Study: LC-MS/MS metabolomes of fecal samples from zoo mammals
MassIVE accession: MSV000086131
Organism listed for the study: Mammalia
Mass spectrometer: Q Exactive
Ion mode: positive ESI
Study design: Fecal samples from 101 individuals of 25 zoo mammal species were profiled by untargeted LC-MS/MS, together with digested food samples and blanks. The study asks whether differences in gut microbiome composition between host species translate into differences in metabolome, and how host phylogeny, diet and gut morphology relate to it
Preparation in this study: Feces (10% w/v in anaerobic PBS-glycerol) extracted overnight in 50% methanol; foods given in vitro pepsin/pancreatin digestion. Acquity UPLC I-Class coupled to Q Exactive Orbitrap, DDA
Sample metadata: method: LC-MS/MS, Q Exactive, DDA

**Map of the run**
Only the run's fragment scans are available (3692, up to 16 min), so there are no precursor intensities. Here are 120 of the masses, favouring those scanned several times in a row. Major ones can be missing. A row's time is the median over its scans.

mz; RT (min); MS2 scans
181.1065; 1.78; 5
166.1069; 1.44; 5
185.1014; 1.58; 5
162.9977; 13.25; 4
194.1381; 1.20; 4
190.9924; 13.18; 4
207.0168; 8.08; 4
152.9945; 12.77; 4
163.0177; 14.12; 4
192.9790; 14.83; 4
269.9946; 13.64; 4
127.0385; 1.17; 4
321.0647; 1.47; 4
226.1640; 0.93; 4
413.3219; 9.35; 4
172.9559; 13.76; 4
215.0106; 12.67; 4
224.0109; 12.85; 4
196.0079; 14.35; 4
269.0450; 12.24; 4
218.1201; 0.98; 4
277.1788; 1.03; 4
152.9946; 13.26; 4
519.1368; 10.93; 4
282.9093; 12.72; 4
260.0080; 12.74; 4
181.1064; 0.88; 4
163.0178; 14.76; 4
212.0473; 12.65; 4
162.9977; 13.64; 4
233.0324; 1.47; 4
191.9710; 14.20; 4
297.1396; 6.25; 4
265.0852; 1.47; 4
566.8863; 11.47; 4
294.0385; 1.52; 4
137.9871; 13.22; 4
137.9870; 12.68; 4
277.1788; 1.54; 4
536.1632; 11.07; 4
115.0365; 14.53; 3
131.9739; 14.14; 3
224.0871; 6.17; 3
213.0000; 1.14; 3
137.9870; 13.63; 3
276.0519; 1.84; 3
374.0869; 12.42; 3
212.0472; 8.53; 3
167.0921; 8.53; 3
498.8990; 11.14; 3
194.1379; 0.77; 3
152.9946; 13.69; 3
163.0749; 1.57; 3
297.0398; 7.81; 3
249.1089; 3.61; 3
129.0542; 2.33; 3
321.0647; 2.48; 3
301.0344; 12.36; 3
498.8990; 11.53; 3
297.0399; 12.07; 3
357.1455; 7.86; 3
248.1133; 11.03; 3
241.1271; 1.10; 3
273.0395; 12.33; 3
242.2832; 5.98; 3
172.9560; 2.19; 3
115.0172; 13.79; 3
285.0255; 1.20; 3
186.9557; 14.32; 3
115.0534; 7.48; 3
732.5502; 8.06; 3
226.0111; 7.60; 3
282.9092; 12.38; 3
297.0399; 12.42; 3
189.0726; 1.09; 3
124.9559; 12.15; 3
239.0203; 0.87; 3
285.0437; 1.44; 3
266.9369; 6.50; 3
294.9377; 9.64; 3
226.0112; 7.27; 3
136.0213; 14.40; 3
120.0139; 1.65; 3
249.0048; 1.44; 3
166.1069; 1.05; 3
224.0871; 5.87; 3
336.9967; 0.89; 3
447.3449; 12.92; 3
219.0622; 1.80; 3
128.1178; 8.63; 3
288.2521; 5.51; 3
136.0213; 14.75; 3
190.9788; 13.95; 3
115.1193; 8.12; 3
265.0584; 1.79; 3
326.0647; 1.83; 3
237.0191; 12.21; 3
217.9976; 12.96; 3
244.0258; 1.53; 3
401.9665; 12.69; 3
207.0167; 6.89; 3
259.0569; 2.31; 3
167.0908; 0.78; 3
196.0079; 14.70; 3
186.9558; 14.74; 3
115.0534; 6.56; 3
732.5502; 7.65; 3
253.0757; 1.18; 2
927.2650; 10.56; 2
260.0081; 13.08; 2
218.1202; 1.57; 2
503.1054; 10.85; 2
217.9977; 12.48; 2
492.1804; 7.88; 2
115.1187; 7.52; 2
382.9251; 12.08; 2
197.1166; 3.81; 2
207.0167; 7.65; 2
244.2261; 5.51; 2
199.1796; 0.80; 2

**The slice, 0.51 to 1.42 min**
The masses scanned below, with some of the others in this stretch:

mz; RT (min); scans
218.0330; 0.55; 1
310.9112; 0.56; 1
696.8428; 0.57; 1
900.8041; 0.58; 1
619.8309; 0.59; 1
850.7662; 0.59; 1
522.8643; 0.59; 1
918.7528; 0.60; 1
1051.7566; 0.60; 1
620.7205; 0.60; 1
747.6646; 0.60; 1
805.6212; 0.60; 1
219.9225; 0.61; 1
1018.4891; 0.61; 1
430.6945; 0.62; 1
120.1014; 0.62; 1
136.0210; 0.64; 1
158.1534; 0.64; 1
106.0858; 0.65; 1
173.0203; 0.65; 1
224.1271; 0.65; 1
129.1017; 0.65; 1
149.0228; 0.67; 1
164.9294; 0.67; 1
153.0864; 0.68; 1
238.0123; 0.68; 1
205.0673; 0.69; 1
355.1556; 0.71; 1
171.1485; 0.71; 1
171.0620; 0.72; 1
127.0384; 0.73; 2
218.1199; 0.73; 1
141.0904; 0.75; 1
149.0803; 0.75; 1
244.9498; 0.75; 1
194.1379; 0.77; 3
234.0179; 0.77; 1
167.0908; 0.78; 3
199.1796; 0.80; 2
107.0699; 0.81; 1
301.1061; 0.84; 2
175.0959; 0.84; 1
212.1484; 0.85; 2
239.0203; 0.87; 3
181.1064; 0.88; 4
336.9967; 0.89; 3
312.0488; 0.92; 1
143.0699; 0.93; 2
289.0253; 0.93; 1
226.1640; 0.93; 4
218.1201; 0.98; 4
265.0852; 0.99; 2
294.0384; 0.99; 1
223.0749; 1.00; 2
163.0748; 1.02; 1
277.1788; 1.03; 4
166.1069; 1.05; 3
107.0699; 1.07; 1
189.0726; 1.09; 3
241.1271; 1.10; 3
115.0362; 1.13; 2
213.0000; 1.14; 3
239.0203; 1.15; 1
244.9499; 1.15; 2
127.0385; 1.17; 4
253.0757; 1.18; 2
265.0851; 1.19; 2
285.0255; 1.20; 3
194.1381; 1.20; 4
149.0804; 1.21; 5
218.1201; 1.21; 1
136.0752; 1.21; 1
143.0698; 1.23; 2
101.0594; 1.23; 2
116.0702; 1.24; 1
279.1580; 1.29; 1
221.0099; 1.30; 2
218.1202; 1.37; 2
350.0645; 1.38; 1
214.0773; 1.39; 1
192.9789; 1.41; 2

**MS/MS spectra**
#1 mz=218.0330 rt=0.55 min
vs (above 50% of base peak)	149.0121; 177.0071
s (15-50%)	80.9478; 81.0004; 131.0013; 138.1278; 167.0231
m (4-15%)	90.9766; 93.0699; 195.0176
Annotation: Reads as metal adduct ion. (p = 0.84)

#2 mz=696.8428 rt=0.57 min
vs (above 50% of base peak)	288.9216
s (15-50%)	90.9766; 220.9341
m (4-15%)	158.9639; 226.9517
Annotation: Reads as inorganic or metal-containing ion. (p = 0.80)

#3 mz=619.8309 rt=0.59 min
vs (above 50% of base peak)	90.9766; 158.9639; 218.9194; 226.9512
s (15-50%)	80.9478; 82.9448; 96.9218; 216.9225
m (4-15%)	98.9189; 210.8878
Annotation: Reads as inorganic or metal-containing ion. (p = 0.65)

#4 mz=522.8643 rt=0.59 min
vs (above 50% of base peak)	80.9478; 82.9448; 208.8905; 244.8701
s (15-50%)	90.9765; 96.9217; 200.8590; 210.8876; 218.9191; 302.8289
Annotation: Reads as inorganic or metal-containing ion. (p = 0.65)

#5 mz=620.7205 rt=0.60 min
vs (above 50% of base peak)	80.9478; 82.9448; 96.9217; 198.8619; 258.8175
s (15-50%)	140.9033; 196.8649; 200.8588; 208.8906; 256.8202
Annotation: Reads as inorganic or metal-containing ion. (p = 0.65)

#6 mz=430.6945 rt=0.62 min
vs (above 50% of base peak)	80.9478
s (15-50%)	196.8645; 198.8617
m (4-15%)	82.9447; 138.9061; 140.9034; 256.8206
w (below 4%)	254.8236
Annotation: Reads as inorganic or metal-containing ion. (p = 0.80)

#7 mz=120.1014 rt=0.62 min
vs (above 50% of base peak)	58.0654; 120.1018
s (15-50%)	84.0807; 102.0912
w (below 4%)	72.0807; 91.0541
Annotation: The ion is C5H14NO2+. (p = 1.00).
Peak assignments: 58.0654: C3H8N+ (C2H6O2 lost) | 72.0807: C4H10N+ (CH4O2 lost) | 84.0807: C5H10N+ (2 H2O lost) | 102.0912: C5H12NO+ (H2O lost) | 120.1018: C5H14NO2+ (precursor)

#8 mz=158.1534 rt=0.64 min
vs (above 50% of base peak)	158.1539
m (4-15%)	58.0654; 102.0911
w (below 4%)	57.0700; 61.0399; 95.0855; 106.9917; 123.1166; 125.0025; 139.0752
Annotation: Ion C9H20NO+, likely [M+H]+ of C9H19NO; structure open. (p = 0.90).
Peak assignments: 57.0700: C4H9+ (C5H11NO lost) | 58.0654: C3H8N+ (C6H12O lost) | 95.0855: C7H11+ | 102.0911: C5H12NO+ (C4H8 lost) | 123.1166: C9H15+ (H2O + NH3 lost) | 158.1539: C9H20NO+ (precursor)
Ranked candidates: 0.44 2,2,6,6-Tetramethyl-4-piperidinol, CC1(C)CC(O)CC(C)(C)N1 as [M+H]+ | 0.04 1,1,2,2-tetramethylpiperidin-1-ium-4-ol, CC1(C)CC(O)CC[N+]1(C)C as [M]+ | 0.52 not listed

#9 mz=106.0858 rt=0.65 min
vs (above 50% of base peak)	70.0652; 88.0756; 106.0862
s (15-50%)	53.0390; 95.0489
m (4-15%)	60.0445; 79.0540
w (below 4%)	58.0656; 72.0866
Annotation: [M+H]+ of C4H11NO2, probably Diethanolamine, OCCNCCO. (p = 0.84).
Peak assignments: 53.0390: C4H5+ (2 H2O + NH3 lost) | 60.0445: C2H6NO+ (C2H6O lost) | 70.0652: C4H8N+ (2 H2O lost) | 88.0756: C4H10NO+ (H2O lost) | 106.0862: C4H12NO2+ (precursor)
Ranked candidates for C4H11NO2 [M+H]+: 0.84 Diethanolamine, OCCNCCO | 0.16 not listed

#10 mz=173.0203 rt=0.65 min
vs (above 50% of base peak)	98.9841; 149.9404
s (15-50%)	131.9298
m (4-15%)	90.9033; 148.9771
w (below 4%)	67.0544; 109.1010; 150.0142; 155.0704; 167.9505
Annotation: Ion C3H10O6P+, likely [M+H]+ of C3H9O6P; structure open.

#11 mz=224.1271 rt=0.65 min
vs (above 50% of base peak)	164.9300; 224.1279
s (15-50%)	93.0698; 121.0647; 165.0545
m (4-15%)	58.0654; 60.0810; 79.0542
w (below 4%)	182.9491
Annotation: The ion is C12H18NO3+. This scan alone may not settle the call. (p = 0.96).
Peak assignments: 58.0654: C3H8N+ (C9H10O3 lost) | 60.0810: C3H10N+ (C9H8O3 lost) | 79.0542: C6H7+ (C6H11NO3 lost) | 93.0698: C7H9+ (C5H9NO3 lost) | 121.0647: C8H9O+ (C4H9NO2 lost) | 165.0545: C9H9O3+ (C3H9N lost) | 224.1279: C12H18NO3+ (precursor)

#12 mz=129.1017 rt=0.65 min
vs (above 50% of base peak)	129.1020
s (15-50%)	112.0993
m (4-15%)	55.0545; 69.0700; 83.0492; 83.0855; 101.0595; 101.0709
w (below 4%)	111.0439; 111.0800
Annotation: Ion C6H13N2O+, likely [M+H]+ of C6H12N2O; structure open. (p = 0.72).
Peak assignments: 55.0545: C4H7+ (C2H6N2O lost) | 69.0700: C5H9+ (CH4N2O lost) | 83.0492: C5H7O+ (CH6N2 lost) | 101.0709: C4H9N2O+ (C2H4 lost) | 129.1020: C6H13N2O+ (precursor)

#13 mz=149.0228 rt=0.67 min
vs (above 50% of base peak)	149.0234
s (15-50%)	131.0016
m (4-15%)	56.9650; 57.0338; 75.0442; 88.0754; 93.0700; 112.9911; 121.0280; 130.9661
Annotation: Tentative composition C8H5O3+.

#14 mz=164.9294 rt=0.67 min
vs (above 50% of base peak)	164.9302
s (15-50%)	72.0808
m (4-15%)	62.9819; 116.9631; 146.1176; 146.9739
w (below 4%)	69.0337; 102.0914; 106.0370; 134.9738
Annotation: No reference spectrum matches. No confident formula.

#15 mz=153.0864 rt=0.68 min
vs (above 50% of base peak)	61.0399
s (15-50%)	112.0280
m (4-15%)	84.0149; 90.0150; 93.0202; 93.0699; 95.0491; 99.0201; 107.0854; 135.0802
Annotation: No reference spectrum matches. No confident formula.

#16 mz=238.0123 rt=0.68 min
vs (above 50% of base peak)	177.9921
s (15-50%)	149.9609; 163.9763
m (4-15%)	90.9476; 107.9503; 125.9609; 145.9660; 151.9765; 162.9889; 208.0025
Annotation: Reads as inorganic or metal-containing ion. (p = 0.80)

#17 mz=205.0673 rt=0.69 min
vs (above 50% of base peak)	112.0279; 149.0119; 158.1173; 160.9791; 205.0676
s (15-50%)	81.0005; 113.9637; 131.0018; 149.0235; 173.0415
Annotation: The ion is C6H14NaO6+. This ion alone may not settle the call.

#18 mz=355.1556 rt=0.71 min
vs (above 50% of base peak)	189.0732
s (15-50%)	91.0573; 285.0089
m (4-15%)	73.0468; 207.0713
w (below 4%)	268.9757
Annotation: Tentatively Diglycerol, OCC(O)COCC(O)CO (C6H14O5, [2M+Na]+). This ion alone may not settle the call. (p = 0.70).
Peak assignments: 189.0732: C6H14NaO5+ (C6H14O5 lost)

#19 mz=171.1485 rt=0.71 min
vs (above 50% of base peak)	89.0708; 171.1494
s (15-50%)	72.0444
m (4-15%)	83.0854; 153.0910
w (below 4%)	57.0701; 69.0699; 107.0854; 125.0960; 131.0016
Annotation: Tentatively 3-Cyclohexyl-1,1-dimethylurea, CN(C)C(=O)NC1CCCCC1 (C9H18N2O, [M+H]+). (p = 0.63).
Peak assignments: 57.0701: C4H9+ (C5H10N2O lost) | 69.0699: C5H9+ (C4H10N2O lost) | 72.0444: C3H6NO+ (C6H13N lost) | 83.0854: C6H11+ (C3H8N2O lost) | 89.0708: C3H9N2O+ (C6H10 lost) | 107.0854: C8H11+ | 125.0960: C8H13O+ (CH6N2 lost) | 171.1494: C9H19N2O+ (precursor)
Ranked candidates for C9H18N2O [M+H]+: 0.63 3-Cyclohexyl-1,1-dimethylurea, CN(C)C(=O)NC1CCCCC1 | 0.37 not listed

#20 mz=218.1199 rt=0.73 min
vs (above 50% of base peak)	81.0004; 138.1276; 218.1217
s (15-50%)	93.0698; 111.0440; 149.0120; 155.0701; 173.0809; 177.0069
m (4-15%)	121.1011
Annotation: Ion C10H20NO2S+, likely [M+H]+ of C10H19NO2S; structure open. (p = 0.91). Likely class: Sulfonyls.
Peak assignments: 81.0004: CH5O2S+ (C9H15N lost) | 93.0698: C7H9+ | 111.0440: C6H7O2+ | 121.1011: C9H13+ | 138.1276: C9H16N+ (CH4O2S lost) | 218.1217: C10H20NO2S+ (precursor)
Ranked candidates for C10H19NO2S [M+H]+: 0.46 9-methylsulfonylnonanenitrile, CS(=O)(=O)CCCCCCCCC#N | 0.54 not listed

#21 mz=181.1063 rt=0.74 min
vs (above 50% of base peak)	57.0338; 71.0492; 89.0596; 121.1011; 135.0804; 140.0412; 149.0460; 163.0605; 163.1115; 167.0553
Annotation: Ion C7H17O5+, likely [M+H]+ of C7H16O5; structure open.

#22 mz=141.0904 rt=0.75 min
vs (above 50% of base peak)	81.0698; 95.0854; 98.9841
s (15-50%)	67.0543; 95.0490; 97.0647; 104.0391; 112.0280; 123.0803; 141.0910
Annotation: The ion is C8H13O2+. (p = 0.99).
Peak assignments: 67.0543: C5H7+ (C3H6O2 lost) | 81.0698: C6H9+ (C2H4O2 lost) | 95.0490: C6H7O+ (C2H6O lost) | 95.0854: C7H11+ (CH2O2 lost) | 97.0647: C6H9O+ (C2H4O lost) | 123.0803: C8H11O+ (H2O lost) | 141.0910: C8H13O2+ (precursor)
Ranked candidates for C8H12O2 [M+H]+: 0.07 Dimedone, CC1(C)CC(=O)CC(=O)C1 | 0.04 Vinylcyclohexene dioxide, C1CC2OC2CC1C1CO1 | 0.89 not listed

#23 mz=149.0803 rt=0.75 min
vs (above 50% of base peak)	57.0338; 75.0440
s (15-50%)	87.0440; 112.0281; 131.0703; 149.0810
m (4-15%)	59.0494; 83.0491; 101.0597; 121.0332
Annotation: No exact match. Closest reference: Ethylene glycol diglycidyl ether, C(COCC1CO1)OCC1CO1 ([M+H]+ 175.0965), shifted by -26.0157 (-C2H2). Ion C6H13O4+, neutral C6H12O4. Treat the relationship as a lead only.
Peak assignments: 57.0338: C3H5O+ (C3H8O3 lost) | 59.0494: C3H7O+ (C3H6O3 lost) | 75.0440: C3H7O2+ (C3H6O2 lost) | 83.0491: C5H7O+ | 87.0440: C4H7O2+ (C2H6O2 lost) | 101.0597: C5H9O2+ (CH4O2 lost) | 131.0703: C6H11O3+ (H2O lost) | 149.0810: C6H13O4+ (precursor)

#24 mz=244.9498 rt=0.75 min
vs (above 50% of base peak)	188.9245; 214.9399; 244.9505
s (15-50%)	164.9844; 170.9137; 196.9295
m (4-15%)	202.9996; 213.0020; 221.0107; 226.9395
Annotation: Reads as inorganic or metal-containing ion. (p = 0.80)

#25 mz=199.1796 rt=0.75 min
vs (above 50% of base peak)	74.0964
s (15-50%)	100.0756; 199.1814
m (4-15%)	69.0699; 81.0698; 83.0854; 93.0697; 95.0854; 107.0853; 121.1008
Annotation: Tentative composition C11H23N2O+. (p = 0.59).
Peak assignments: 69.0699: C5H9+ (C6H14N2O lost) | 74.0964: C4H12N+ (C7H11NO lost) | 81.0698: C6H9+ (C5H14N2O lost) | 83.0854: C6H11+ (C5H12N2O lost) | 93.0697: C7H9+ | 95.0854: C7H11+ (C4H12N2O lost) | 100.0756: C5H10NO+ (C6H13N lost) | 107.0853: C8H11+ | 121.1008: C9H13+ | 199.1814: C11H23N2O+ (precursor)

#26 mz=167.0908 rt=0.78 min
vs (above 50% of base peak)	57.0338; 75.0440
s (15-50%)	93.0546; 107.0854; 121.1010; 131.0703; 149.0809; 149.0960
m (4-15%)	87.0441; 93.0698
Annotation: Comes out with scan 18, and together they fit one molecule, C6H14O5, as [2M+Na]+ there and [M+H]+ here. The ion is then C6H15O5+.
Peak assignments: 57.0338: C3H5O+ | 75.0440: C3H7O2+ (C3H8O3 lost) | 87.0441: C4H7O2+ | 93.0546: C3H9O3+ (C3H6O2 lost) | 131.0703: C6H11O3+ (2 H2O lost) | 149.0809: C6H13O4+ (H2O lost)
Ranked candidates for C6H14O5 [M+H]+: 0.48 Diglycerol, OCC(O)COCC(O)CO | 0.52 not listed

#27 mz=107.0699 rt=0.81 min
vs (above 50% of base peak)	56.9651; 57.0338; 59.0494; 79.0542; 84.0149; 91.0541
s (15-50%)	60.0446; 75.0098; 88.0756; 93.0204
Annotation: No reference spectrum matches. No confident formula. Fragments with one fitting formula: 60.0446 C2H6NO+, 59.0494 C3H7O+.

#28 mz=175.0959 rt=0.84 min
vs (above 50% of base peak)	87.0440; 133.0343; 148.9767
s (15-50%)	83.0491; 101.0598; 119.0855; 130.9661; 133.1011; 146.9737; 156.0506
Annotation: Ion C8H15O4+, likely [M+H]+ of C8H14O4; structure open.

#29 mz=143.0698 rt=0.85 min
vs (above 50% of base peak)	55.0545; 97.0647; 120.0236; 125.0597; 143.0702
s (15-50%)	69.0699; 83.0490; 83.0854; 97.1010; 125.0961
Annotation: The ion is C7H11O3+. (p = 0.98).
Peak assignments: 55.0545: C4H7+ (C3H4O3 lost) | 69.0699: C5H9+ (C2H2O3 lost) | 83.0490: C5H7O+ (C2H4O2 lost) | 97.0647: C6H9O+ (CH2O2 lost) | 125.0597: C7H9O2+ (H2O lost) | 143.0702: C7H11O3+ (precursor)

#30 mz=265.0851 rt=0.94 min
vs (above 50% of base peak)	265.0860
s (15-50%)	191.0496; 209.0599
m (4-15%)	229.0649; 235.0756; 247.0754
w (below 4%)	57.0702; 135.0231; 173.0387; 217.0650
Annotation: The ion is best explained as C17H13O3+.
Peak assignments: 209.0599: C14H9O2+ (C3H4O lost) | 217.0650: C16H9O+ (CH4O2 lost) | 229.0649: C17H9O+ (2 H2O lost) | 235.0756: C16H11O2+ (CH2O lost) | 247.0754: C17H11O2+ (H2O lost) | 265.0860: C17H13O3+ (precursor)

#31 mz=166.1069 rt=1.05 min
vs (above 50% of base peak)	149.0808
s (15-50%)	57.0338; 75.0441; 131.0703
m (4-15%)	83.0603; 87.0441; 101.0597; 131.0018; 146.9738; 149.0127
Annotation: The ion is C6H16NO4+. (p = 0.99).
Peak assignments: 57.0338: C3H5O+ | 75.0441: C3H7O2+ (C3H9NO2 lost) | 87.0441: C4H7O2+ | 101.0597: C5H9O2+ | 131.0703: C6H11O3+ (H2O + NH3 lost) | 149.0808: C6H13O4+ (NH3 lost)

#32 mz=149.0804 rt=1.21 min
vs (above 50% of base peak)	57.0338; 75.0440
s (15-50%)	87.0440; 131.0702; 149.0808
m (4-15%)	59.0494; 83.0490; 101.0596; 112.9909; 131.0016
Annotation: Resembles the [M+H]+ spectrum of Ethylene glycol diglycidyl ether (C(COCC1CO1)OCC1CO1, m/z 175.0965); the precursor differs by -C2H2. Formula C6H12O4, [M+H]+. The formula is firmer than the structure.
Peak assignments: 57.0338: C3H5O+ (C3H8O3 lost) | 59.0494: C3H7O+ (C3H6O3 lost) | 75.0440: C3H7O2+ (C3H6O2 lost) | 83.0490: C5H7O+ | 87.0440: C4H7O2+ (C2H6O2 lost) | 101.0596: C5H9O2+ (CH4O2 lost) | 131.0702: C6H11O3+ (H2O lost) | 149.0808: C6H13O4+ (precursor)

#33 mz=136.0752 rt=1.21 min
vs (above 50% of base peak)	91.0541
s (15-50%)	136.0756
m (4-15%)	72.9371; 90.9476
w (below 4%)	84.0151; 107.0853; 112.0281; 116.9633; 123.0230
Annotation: The ion is C8H10NO+. (p = 1.00).
Peak assignments: 91.0541: C7H7+ (CH3NO lost) | 136.0756: C8H10NO+ (precursor)

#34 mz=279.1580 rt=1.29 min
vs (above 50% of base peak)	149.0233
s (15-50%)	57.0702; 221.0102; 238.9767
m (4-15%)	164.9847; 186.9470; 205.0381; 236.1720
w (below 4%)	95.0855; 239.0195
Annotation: Ion C16H23O4+, likely [M+H]+ of C16H22O4; structure open. (p = 0.90).
Peak assignments: 57.0702: C4H9+ | 149.0233: C8H5O3+ (C8H18O lost)
Ranked candidates for C16H22O4 [M+H]+: 0.22 Dibutyl phthalate, CCCCOC(=O)c1ccccc1C(=O)OCCCC | 0.07 Diisobutyl phthalate, CC(C)COC(=O)c1ccccc1C(=O)OCC(C)C | 0.04 MEHP, CCCCC(CC)COC(=O)c1ccccc1C(=O)O | 0.04 Octyl hydrogen phthalate, CCCCCCCCOC(=O)c1ccccc1C(=O)O | 0.04 2-Methyl butyl propyl phthalate, CCCOC(=O)c1ccccc1C(=O)OCC(C)CC | 0.59 not listed

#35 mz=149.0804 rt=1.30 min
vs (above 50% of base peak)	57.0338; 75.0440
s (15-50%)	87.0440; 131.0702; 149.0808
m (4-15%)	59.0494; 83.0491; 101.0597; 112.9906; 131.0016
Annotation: Level 3: related to the [M+H]+ ion of Ethylene glycol diglycidyl ether, C(COCC1CO1)OCC1CO1, with -C2H2 (-26.0157 Da). Ion C6H13O4+, neutral C6H12O4. Most simply C2H2 fewer, position undetermined. The link is tentative.
Peak assignments: 57.0338: C3H5O+ (C3H8O3 lost) | 59.0494: C3H7O+ (C3H6O3 lost) | 75.0440: C3H7O2+ (C3H6O2 lost) | 83.0491: C5H7O+ | 87.0440: C4H7O2+ (C2H6O2 lost) | 101.0597: C5H9O2+ (CH4O2 lost) | 131.0702: C6H11O3+ (H2O lost) | 149.0808: C6H13O4+ (precursor)

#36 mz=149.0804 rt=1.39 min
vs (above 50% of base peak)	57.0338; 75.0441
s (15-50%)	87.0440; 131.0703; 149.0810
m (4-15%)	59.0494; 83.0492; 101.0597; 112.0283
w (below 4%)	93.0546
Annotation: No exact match. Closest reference: Ethylene glycol diglycidyl ether, C(COCC1CO1)OCC1CO1 ([M+H]+ 175.0965), shifted by -26.0157 (-C2H2). Likely C6H12O4, observed as [M+H]+. Reads as C2H2 fewer. The link is tentative.
Peak assignments: 57.0338: C3H5O+ (C3H8O3 lost) | 59.0494: C3H7O+ (C3H6O3 lost) | 75.0441: C3H7O2+ (C3H6O2 lost) | 83.0492: C5H7O+ | 87.0440: C4H7O2+ (C2H6O2 lost) | 93.0546: C3H9O3+ (C3H4O lost) | 101.0597: C5H9O2+ (CH4O2 lost) | 131.0703: C6H11O3+ (H2O lost) | 149.0810: C6H13O4+ (precursor)

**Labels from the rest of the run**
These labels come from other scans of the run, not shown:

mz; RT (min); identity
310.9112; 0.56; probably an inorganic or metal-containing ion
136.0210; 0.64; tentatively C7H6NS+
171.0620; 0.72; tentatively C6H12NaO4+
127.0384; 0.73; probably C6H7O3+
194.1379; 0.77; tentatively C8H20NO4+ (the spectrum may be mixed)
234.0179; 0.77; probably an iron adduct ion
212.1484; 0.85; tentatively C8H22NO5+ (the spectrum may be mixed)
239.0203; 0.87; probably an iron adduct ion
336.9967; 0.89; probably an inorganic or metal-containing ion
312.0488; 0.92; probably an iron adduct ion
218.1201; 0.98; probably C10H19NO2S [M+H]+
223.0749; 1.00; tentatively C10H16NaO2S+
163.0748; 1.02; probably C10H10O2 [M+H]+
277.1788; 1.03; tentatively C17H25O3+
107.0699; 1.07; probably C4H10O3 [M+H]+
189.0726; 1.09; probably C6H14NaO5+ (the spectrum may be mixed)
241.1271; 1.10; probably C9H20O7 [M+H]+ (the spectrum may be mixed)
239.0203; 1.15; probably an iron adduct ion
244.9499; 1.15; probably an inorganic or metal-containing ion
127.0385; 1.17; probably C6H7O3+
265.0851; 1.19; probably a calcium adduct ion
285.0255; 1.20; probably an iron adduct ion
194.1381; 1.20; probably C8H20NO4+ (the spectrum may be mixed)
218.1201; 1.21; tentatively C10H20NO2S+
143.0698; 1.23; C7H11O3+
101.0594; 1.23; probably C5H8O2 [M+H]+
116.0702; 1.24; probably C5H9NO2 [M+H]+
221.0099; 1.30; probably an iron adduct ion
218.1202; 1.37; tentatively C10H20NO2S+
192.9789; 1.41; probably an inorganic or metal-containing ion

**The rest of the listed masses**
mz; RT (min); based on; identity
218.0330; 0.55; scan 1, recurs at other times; probably a metal adduct ion (perhaps background, or a peak's tail)
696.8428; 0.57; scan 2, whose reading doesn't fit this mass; unknown
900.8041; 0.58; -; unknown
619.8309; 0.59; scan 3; probably an inorganic or metal-containing ion
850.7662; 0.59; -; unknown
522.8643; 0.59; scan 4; probably an inorganic or metal-containing ion
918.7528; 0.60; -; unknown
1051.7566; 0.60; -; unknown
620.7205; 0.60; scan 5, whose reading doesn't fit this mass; unknown
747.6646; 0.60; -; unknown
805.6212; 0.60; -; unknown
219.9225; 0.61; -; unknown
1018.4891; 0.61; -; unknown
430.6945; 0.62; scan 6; probably an inorganic or metal-containing ion
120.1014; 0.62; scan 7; C5H14NO2+
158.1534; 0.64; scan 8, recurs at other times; probably C9H19NO [M+H]+ (perhaps background, or a peak's tail)
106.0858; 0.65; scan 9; likely Diethanolamine, C4H11NO2 [M+H]+, usually a lab contaminant
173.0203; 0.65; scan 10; probably C3H9O6P [M+H]+
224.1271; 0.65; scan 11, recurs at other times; probably C12H18NO3+ (perhaps background, or a peak's tail)
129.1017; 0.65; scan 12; probably C6H12N2O [M+H]+
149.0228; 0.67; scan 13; tentatively C8H5O3+
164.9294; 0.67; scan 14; unknown
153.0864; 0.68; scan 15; unknown
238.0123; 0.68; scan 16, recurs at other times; probably an inorganic or metal-containing ion (perhaps background, or a peak's tail)
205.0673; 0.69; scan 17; probably C6H14NaO6+
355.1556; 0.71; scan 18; tentatively Diglycerol, C6H14O5 [2M+Na]+
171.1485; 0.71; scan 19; tentatively 3-Cyclohexyl-1,1-dimethylurea, C9H18N2O [M+H]+
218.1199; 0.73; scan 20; probably C10H19NO2S [M+H]+
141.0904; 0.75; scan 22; C8H13O2+
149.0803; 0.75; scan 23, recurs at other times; probably C6H12O4 [M+H]+ (perhaps background, or a peak's tail)
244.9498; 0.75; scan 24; probably an inorganic or metal-containing ion
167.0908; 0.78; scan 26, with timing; probably [M+H]+ of the molecule that gives 355.1556 (tentatively Diglycerol)
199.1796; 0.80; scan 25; tentatively C11H23N2O+
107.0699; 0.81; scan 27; unknown
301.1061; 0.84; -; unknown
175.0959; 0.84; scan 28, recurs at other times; probably C8H14O4 [M+H]+ (perhaps background, or a peak's tail)
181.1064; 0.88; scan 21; probably C7H16O5 [M+H]+
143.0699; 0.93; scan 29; C7H11O3+
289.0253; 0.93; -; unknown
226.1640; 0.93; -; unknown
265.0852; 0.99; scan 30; C17H13O3+
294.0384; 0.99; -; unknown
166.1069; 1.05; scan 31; C6H16NO4+
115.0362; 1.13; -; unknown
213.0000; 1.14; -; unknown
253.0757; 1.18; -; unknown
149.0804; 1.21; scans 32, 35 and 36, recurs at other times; probably C6H12O4 [M+H]+ (perhaps background, or a peak's tail)
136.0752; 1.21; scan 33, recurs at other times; C8H10NO+ (perhaps background, or a peak's tail)
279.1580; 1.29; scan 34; probably C16H22O4 [M+H]+
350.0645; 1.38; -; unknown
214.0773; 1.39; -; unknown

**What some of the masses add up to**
- At 0.71 min, 2 masses probably come from one molecule, tentatively Diglycerol (C6H14O5): 355.1556 [2M+Na]+ and 167.0908 [M+H]+.